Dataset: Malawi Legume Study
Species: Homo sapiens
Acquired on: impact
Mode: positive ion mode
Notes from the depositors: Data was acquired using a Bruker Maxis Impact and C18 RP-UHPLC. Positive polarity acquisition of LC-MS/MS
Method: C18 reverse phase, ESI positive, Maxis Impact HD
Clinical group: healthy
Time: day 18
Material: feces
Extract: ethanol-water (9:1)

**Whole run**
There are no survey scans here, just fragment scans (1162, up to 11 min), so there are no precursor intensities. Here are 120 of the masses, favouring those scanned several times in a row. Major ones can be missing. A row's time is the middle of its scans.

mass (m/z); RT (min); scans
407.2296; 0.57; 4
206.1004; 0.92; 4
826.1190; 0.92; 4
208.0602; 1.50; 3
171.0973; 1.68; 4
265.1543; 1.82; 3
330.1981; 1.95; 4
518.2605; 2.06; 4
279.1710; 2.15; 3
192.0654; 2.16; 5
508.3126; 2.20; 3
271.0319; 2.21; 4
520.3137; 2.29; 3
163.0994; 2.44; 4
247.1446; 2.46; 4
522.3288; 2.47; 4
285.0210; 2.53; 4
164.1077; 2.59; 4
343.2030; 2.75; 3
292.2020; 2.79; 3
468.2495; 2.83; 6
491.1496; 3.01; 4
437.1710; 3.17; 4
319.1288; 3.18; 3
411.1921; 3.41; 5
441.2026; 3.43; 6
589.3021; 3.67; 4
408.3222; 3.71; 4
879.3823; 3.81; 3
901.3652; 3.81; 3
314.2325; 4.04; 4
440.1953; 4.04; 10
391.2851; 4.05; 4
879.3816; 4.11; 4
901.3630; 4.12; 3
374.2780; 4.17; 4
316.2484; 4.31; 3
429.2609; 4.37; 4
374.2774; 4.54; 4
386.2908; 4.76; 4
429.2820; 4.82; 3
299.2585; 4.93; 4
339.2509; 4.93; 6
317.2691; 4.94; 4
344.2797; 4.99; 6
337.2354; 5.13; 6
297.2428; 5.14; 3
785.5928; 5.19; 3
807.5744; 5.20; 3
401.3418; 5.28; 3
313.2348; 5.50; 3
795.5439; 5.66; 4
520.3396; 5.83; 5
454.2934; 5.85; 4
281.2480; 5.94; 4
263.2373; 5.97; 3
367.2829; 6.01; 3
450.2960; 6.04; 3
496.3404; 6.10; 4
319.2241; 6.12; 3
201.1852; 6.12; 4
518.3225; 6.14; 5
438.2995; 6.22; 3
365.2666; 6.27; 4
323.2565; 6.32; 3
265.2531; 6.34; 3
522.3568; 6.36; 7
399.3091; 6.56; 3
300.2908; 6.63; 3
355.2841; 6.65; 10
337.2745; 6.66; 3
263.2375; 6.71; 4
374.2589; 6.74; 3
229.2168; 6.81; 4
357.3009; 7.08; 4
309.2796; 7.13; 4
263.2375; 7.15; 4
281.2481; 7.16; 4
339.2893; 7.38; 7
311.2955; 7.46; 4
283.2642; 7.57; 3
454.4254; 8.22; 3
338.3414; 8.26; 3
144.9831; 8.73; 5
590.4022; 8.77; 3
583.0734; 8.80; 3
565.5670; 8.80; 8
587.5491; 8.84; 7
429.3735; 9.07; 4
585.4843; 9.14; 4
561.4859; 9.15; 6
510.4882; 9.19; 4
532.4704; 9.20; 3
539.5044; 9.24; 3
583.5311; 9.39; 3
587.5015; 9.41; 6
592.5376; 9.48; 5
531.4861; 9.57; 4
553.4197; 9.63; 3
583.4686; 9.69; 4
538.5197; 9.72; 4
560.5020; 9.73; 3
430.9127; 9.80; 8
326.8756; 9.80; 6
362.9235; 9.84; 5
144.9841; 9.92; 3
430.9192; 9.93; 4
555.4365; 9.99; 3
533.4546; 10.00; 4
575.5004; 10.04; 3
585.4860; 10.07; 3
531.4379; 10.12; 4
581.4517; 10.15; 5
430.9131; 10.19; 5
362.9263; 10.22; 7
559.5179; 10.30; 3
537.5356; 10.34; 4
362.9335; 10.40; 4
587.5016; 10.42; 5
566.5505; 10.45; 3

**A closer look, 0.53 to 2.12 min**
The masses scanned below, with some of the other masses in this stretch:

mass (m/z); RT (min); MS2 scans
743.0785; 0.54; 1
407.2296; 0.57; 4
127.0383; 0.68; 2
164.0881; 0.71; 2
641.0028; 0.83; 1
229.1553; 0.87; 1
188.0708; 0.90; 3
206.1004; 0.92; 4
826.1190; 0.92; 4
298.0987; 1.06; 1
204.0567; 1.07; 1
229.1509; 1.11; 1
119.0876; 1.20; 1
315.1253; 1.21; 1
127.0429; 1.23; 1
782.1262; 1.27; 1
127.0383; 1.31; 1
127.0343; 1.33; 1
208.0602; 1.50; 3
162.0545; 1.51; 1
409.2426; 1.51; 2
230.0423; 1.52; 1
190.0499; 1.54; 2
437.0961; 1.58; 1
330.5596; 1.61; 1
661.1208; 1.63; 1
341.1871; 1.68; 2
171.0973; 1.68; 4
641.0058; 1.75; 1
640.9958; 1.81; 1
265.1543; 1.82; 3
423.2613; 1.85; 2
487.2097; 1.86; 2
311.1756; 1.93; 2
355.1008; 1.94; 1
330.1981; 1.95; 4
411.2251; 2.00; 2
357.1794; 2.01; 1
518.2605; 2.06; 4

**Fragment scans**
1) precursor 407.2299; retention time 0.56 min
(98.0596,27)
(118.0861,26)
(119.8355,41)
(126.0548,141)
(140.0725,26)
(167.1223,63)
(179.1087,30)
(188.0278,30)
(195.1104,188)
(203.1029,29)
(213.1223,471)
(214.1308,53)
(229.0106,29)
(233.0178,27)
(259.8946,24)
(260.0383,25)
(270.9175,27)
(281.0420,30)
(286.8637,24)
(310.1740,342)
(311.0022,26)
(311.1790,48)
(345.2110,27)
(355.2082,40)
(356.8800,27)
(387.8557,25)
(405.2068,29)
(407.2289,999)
C20H31N4O5+; most likely C20H30N4O5 as [M+H]+. No structure assigned. A better scan would help confirm this. Confidence 0.74.
Ranked candidates for C20H30N4O5 [M+H]+: O=C(OC(=O)C1CCCN1C(=O)C1CCCN1)C1CCCN1C(=O)C1CCCN1 (0.09) | O=C(O)C1CCCN1C(=O)C1CCCN1C(=O)C1CCCN1C(=O)C1CCCN1 (in silico) (0.08) | none of these (0.83)
Peaks: 98.0596: C5H8NO+ | 118.0861: C5H12NO2+ | 126.0548: C6H8NO2+ | 203.1029: C8H15N2O4+ | 213.1223: C10H17N2O3+ | 407.2289: C20H31N4O5+ precursor

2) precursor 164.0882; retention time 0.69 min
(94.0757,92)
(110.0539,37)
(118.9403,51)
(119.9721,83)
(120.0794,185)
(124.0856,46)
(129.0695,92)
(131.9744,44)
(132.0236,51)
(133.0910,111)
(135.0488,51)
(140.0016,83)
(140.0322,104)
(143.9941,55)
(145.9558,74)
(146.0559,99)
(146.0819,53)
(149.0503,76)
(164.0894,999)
Formula: undetermined. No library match.

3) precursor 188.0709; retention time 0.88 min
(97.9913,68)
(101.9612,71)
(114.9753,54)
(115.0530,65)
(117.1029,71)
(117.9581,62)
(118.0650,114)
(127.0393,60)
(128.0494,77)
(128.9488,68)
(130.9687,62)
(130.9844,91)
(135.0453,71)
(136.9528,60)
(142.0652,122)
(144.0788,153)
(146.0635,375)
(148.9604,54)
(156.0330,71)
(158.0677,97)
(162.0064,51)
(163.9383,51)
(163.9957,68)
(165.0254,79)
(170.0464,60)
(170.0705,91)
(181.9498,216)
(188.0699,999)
The ion is C11H10NO2+.

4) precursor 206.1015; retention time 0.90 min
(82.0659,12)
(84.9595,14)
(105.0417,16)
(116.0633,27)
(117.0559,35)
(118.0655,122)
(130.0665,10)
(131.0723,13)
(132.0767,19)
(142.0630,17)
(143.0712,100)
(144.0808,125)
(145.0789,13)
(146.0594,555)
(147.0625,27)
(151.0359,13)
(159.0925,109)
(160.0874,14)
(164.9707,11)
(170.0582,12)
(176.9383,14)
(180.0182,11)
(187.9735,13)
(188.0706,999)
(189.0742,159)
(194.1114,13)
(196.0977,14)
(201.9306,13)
By mass alone: 144.0808 C10H10N+, 143.0712 C7H11O3+, 118.0655 C8H8N+. Formula: undetermined. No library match.

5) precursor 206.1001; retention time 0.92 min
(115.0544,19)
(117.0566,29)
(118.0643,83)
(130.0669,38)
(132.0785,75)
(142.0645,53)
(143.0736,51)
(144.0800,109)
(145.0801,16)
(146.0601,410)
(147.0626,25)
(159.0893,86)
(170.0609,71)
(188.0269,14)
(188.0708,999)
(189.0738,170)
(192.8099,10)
By mass alone: 144.0800 C10H10N+, 118.0643 C8H8N+. Formula: undetermined. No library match.

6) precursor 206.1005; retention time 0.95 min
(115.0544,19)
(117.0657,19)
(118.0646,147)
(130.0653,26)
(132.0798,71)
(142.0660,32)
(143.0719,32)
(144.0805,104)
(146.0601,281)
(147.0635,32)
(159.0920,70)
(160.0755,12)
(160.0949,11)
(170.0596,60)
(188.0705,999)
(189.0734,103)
By mass alone: 144.0805 C10H10N+, 132.0798 C9H10N+, 118.0646 C8H8N+. Formula: undetermined. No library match.

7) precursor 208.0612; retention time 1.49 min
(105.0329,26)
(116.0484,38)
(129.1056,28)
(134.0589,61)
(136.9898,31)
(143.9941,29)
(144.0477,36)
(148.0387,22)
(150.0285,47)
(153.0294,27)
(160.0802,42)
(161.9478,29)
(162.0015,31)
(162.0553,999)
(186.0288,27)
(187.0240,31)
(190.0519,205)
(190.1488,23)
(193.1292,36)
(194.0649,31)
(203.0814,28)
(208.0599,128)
C10H10NO4+; most likely C10H9NO4 as [M+H]+. No structure assigned. A better scan would help confirm this. Confidence 0.88.
Peaks: 162.0553: C9H8NO2+ loss of CH2O2 | 208.0599: C10H10NO4+ precursor

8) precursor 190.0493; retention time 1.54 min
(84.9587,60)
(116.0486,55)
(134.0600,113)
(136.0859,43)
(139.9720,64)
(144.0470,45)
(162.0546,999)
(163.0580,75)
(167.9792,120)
Comes out with scan 7, and the two masses fit one molecule, C10H9NO4, as [M+H]+ there and [M+H-H2O]+ here. Going by this scan only: Tentatively Kynurenic acid, O=C(O)c1cc(=O)c2ccccc2[nH]1 (C10H7NO3, [M+H]+). Confidence 0.53. Class: Quinolines and derivatives.
Ranked candidates for C10H7NO3 [M+H]+: Kynurenic acid, O=C(O)c1cc(=O)c2ccccc2[nH]1 (0.53) | 8-hydroxy-2-quinolinecarboxylic acid, O=C(O)c1ccc2cccc(O)c2n1 (0.05) | none of these (0.42)
Peaks: 116.0486: C8H6N+ loss of C2H2O3 | 134.0600: C8H8NO+ loss of C2O2 | 162.0546: C9H8NO2+ loss of CO

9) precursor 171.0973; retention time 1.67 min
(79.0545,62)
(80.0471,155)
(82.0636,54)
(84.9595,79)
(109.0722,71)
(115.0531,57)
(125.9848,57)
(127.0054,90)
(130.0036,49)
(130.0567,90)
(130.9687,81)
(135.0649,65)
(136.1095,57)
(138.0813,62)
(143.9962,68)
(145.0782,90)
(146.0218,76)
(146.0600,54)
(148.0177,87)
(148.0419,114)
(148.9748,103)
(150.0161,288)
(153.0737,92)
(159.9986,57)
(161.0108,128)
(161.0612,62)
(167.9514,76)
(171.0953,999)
By mass alone: 79.0545 C6H7+. Formula: undetermined. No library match.

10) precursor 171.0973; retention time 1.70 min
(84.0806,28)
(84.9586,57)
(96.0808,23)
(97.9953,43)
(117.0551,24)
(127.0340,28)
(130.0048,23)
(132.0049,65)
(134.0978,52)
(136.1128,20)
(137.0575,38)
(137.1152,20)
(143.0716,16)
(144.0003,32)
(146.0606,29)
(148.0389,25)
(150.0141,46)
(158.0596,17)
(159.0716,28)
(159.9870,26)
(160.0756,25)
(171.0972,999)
Formula: undetermined. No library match.

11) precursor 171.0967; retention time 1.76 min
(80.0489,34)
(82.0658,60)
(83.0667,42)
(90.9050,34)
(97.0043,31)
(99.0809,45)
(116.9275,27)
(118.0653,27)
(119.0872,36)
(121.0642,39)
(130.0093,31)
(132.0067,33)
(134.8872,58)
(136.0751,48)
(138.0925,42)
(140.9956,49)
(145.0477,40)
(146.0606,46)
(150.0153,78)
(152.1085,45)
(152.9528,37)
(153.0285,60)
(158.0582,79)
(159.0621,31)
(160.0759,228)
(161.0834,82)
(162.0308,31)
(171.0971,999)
By mass alone: 82.0658 C5H8N+. Formula: undetermined. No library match.

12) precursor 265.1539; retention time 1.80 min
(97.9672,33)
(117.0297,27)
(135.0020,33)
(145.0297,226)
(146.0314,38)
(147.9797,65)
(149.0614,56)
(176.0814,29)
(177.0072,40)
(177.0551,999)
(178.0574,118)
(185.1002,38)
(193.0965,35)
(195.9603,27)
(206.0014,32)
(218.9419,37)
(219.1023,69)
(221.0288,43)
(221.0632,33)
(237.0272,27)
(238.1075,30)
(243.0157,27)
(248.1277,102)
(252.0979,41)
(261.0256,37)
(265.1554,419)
Likely Feruloylputrescine, COc1cc(C=CC(=O)NCCCCN)ccc1O (C14H20N2O3, [M+H]+). Confidence 0.74. Class: Cinnamic acids and derivatives. A better scan would help confirm this.
Ranked candidates for C14H20N2O3 [M+H]+: Feruloylputrescine, COc1cc(C=CC(=O)NCCCCN)ccc1O (0.74) | none of these (0.26)
Peaks: 177.0551: C10H9O3+ feruloyl acylium | 219.1023: C13H15O3+ loss of CH6N2 | 248.1277: C14H18NO3+ loss of NH3 | 265.1554: C14H21N2O3+ precursor

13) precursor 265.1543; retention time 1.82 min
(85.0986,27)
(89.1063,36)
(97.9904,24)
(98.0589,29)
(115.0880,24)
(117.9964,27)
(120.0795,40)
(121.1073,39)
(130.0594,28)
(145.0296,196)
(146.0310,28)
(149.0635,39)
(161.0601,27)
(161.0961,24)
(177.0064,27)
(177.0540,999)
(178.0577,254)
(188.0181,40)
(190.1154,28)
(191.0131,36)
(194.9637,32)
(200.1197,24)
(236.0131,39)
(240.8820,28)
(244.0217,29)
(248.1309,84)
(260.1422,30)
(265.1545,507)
Likely Feruloylputrescine, COc1cc(C=CC(=O)NCCCCN)ccc1O (C14H20N2O3, [M+H]+). A better scan would help confirm this. Confidence 0.74.
Ranked candidates for C14H20N2O3 [M+H]+: Feruloylputrescine, COc1cc(C=CC(=O)NCCCCN)ccc1O (0.74) | none of these (0.26)
Peaks: 177.0540: C10H9O3+ feruloyl acylium | 265.1545: C14H21N2O3+ precursor

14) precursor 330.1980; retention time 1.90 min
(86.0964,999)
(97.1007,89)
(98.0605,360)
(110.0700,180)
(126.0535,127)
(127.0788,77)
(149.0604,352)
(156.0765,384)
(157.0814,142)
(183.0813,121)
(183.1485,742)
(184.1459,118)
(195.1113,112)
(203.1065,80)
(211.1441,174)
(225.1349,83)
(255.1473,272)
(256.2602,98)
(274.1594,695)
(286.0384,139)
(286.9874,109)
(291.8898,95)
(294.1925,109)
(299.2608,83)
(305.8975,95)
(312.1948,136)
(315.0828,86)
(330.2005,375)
By mass alone: 98.0605 C5H8NO+, 97.1007 C7H13+, 86.0964 C5H12N+. Formula: undetermined. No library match.

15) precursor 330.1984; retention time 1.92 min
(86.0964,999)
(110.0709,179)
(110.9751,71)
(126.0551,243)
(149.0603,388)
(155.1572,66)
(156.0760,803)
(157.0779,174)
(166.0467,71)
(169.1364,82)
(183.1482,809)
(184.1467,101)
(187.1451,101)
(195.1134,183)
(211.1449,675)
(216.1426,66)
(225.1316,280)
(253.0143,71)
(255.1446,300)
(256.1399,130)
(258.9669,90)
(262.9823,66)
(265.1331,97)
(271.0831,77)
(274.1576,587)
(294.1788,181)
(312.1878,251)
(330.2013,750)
Neutral losses: H2O to 312.1878. By mass alone: 126.0551 C6H8NO2+, 110.0709 C5H8N3+, 86.0964 C5H12N+. Formula: undetermined. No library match.

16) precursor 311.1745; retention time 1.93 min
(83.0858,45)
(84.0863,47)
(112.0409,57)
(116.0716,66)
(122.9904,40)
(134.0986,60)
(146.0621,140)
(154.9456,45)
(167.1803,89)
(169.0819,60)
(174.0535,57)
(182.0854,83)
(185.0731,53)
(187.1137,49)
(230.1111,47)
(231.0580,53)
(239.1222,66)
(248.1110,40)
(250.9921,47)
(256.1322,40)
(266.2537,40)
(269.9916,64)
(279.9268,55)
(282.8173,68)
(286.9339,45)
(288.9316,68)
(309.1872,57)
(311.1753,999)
By mass alone: 83.0858 C6H11+. Formula: undetermined. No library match.

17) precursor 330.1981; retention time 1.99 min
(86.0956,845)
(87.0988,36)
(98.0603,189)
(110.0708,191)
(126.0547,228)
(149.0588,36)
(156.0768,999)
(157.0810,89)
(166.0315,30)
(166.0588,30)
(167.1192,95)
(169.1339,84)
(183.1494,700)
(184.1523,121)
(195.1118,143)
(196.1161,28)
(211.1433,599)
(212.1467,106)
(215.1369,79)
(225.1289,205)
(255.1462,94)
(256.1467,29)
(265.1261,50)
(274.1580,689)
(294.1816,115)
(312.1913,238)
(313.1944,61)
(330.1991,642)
By mass alone: 169.1339 C9H17N2O+, 110.0708 C5H8N3+, 98.0603 C5H8NO+, 86.0956 C5H12N+. Formula: undetermined. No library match.

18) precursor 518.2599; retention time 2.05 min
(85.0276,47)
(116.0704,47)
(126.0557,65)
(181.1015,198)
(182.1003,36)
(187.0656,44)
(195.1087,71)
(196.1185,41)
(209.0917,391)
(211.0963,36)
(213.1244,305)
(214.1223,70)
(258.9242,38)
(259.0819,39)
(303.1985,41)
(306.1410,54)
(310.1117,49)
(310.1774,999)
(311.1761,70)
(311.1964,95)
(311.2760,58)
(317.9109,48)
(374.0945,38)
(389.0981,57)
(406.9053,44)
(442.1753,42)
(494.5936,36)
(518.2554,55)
C25H36N5O7+; most likely C25H35N5O7 as [M+H]+. No structure assigned. A better scan would help confirm this. Confidence 0.89.
Ranked candidates for C25H35N5O7 [M+H]+: O=C1CCC(C(=O)N2CCCC2C(=O)N2CCCC2C(=O)N2CCCC2C(=O)N2CCCC2C(=O)O)N1 (in silico) (0.15) | none of these (0.85)
Peaks: 85.0276: C4H5O2+ | 116.0704: C5H10NO2+ | 126.0557: C6H8NO2+ | 181.1015: C14H13+ | 195.1087: C5H15N4O4+ | 209.0917: C10H13N2O3+ | 213.1244: C10H17N2O3+ | 214.1223: C14H16NO+ | 306.1410: C10H20N5O6+ | 311.1761: C19H23N2O2+ | 311.1964: C16H27N2O4+ | 518.2554: C25H36N5O7+ precursor

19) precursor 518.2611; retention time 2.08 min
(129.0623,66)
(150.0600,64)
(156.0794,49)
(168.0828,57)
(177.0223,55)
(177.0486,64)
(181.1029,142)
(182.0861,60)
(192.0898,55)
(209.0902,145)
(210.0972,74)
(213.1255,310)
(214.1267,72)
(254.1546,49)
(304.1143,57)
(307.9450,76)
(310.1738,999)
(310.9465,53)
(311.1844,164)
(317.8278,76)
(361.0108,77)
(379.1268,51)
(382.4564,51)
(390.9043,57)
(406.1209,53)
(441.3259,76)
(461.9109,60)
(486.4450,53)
C25H36N5O7+; most likely C25H35N5O7 as [M+H]+. No structure assigned. A better scan would help confirm this. Confidence 0.89.
Ranked candidates for C25H35N5O7 [M+H]+: O=C1CCC(C(=O)N2CCCC2C(=O)N2CCCC2C(=O)N2CCCC2C(=O)N2CCCC2C(=O)O)N1 (in silico) (0.15) | none of these (0.85)
Peaks: 210.0972: C7H16NO6+ | 213.1255: C13H15N3+• | 254.1546: C17H20NO+ | 304.1143: C11H18N3O7+ | 311.1844: C17H27O5+ | 379.1268: C16H19N4O7+

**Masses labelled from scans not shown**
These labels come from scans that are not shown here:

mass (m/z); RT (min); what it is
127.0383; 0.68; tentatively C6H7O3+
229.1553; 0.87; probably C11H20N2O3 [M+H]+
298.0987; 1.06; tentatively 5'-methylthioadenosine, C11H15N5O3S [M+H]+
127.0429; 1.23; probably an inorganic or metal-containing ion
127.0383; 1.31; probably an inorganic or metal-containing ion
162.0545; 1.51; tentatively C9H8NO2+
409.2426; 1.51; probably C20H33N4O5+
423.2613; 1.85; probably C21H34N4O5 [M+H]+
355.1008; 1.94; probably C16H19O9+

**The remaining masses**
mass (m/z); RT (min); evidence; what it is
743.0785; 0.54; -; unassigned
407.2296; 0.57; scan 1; probably C20H30N4O5 [M+H]+
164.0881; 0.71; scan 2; unassigned
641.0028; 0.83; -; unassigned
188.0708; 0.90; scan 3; probably C11H10NO2+
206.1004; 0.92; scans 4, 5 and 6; unassigned
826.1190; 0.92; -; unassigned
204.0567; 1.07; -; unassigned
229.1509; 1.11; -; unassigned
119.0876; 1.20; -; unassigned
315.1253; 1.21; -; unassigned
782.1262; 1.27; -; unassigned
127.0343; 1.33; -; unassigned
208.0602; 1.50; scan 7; probably C10H9NO4 [M+H]+
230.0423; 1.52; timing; probably [M+Na]+ of the molecule that gives 208.0602 (C10H9NO4)
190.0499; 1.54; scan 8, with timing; tentatively Kynurenic acid, C10H7NO3 [M+H]+, though it may just be [M+H-H2O]+ of the molecule that gives 208.0602 (C10H9NO4)
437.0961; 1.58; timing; probably [2M+Na]+ of the molecule that gives 208.0602 (C10H9NO4)
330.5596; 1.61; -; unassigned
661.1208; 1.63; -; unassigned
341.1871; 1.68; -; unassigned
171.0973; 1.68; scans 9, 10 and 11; unassigned
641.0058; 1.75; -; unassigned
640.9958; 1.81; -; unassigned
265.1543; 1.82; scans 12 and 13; likely Feruloylputrescine, C14H20N2O3 [M+H]+
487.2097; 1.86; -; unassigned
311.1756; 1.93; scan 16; unassigned
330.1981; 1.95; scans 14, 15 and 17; unassigned
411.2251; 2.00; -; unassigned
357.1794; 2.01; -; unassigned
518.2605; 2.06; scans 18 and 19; probably C25H35N5O7 [M+H]+

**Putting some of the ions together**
- At 1.50 min, 3 masses probably come from one molecule, C10H9NO4: 208.0602 [M+H]+, 230.0423 [M+Na]+ and 437.0961 [2M+Na]+.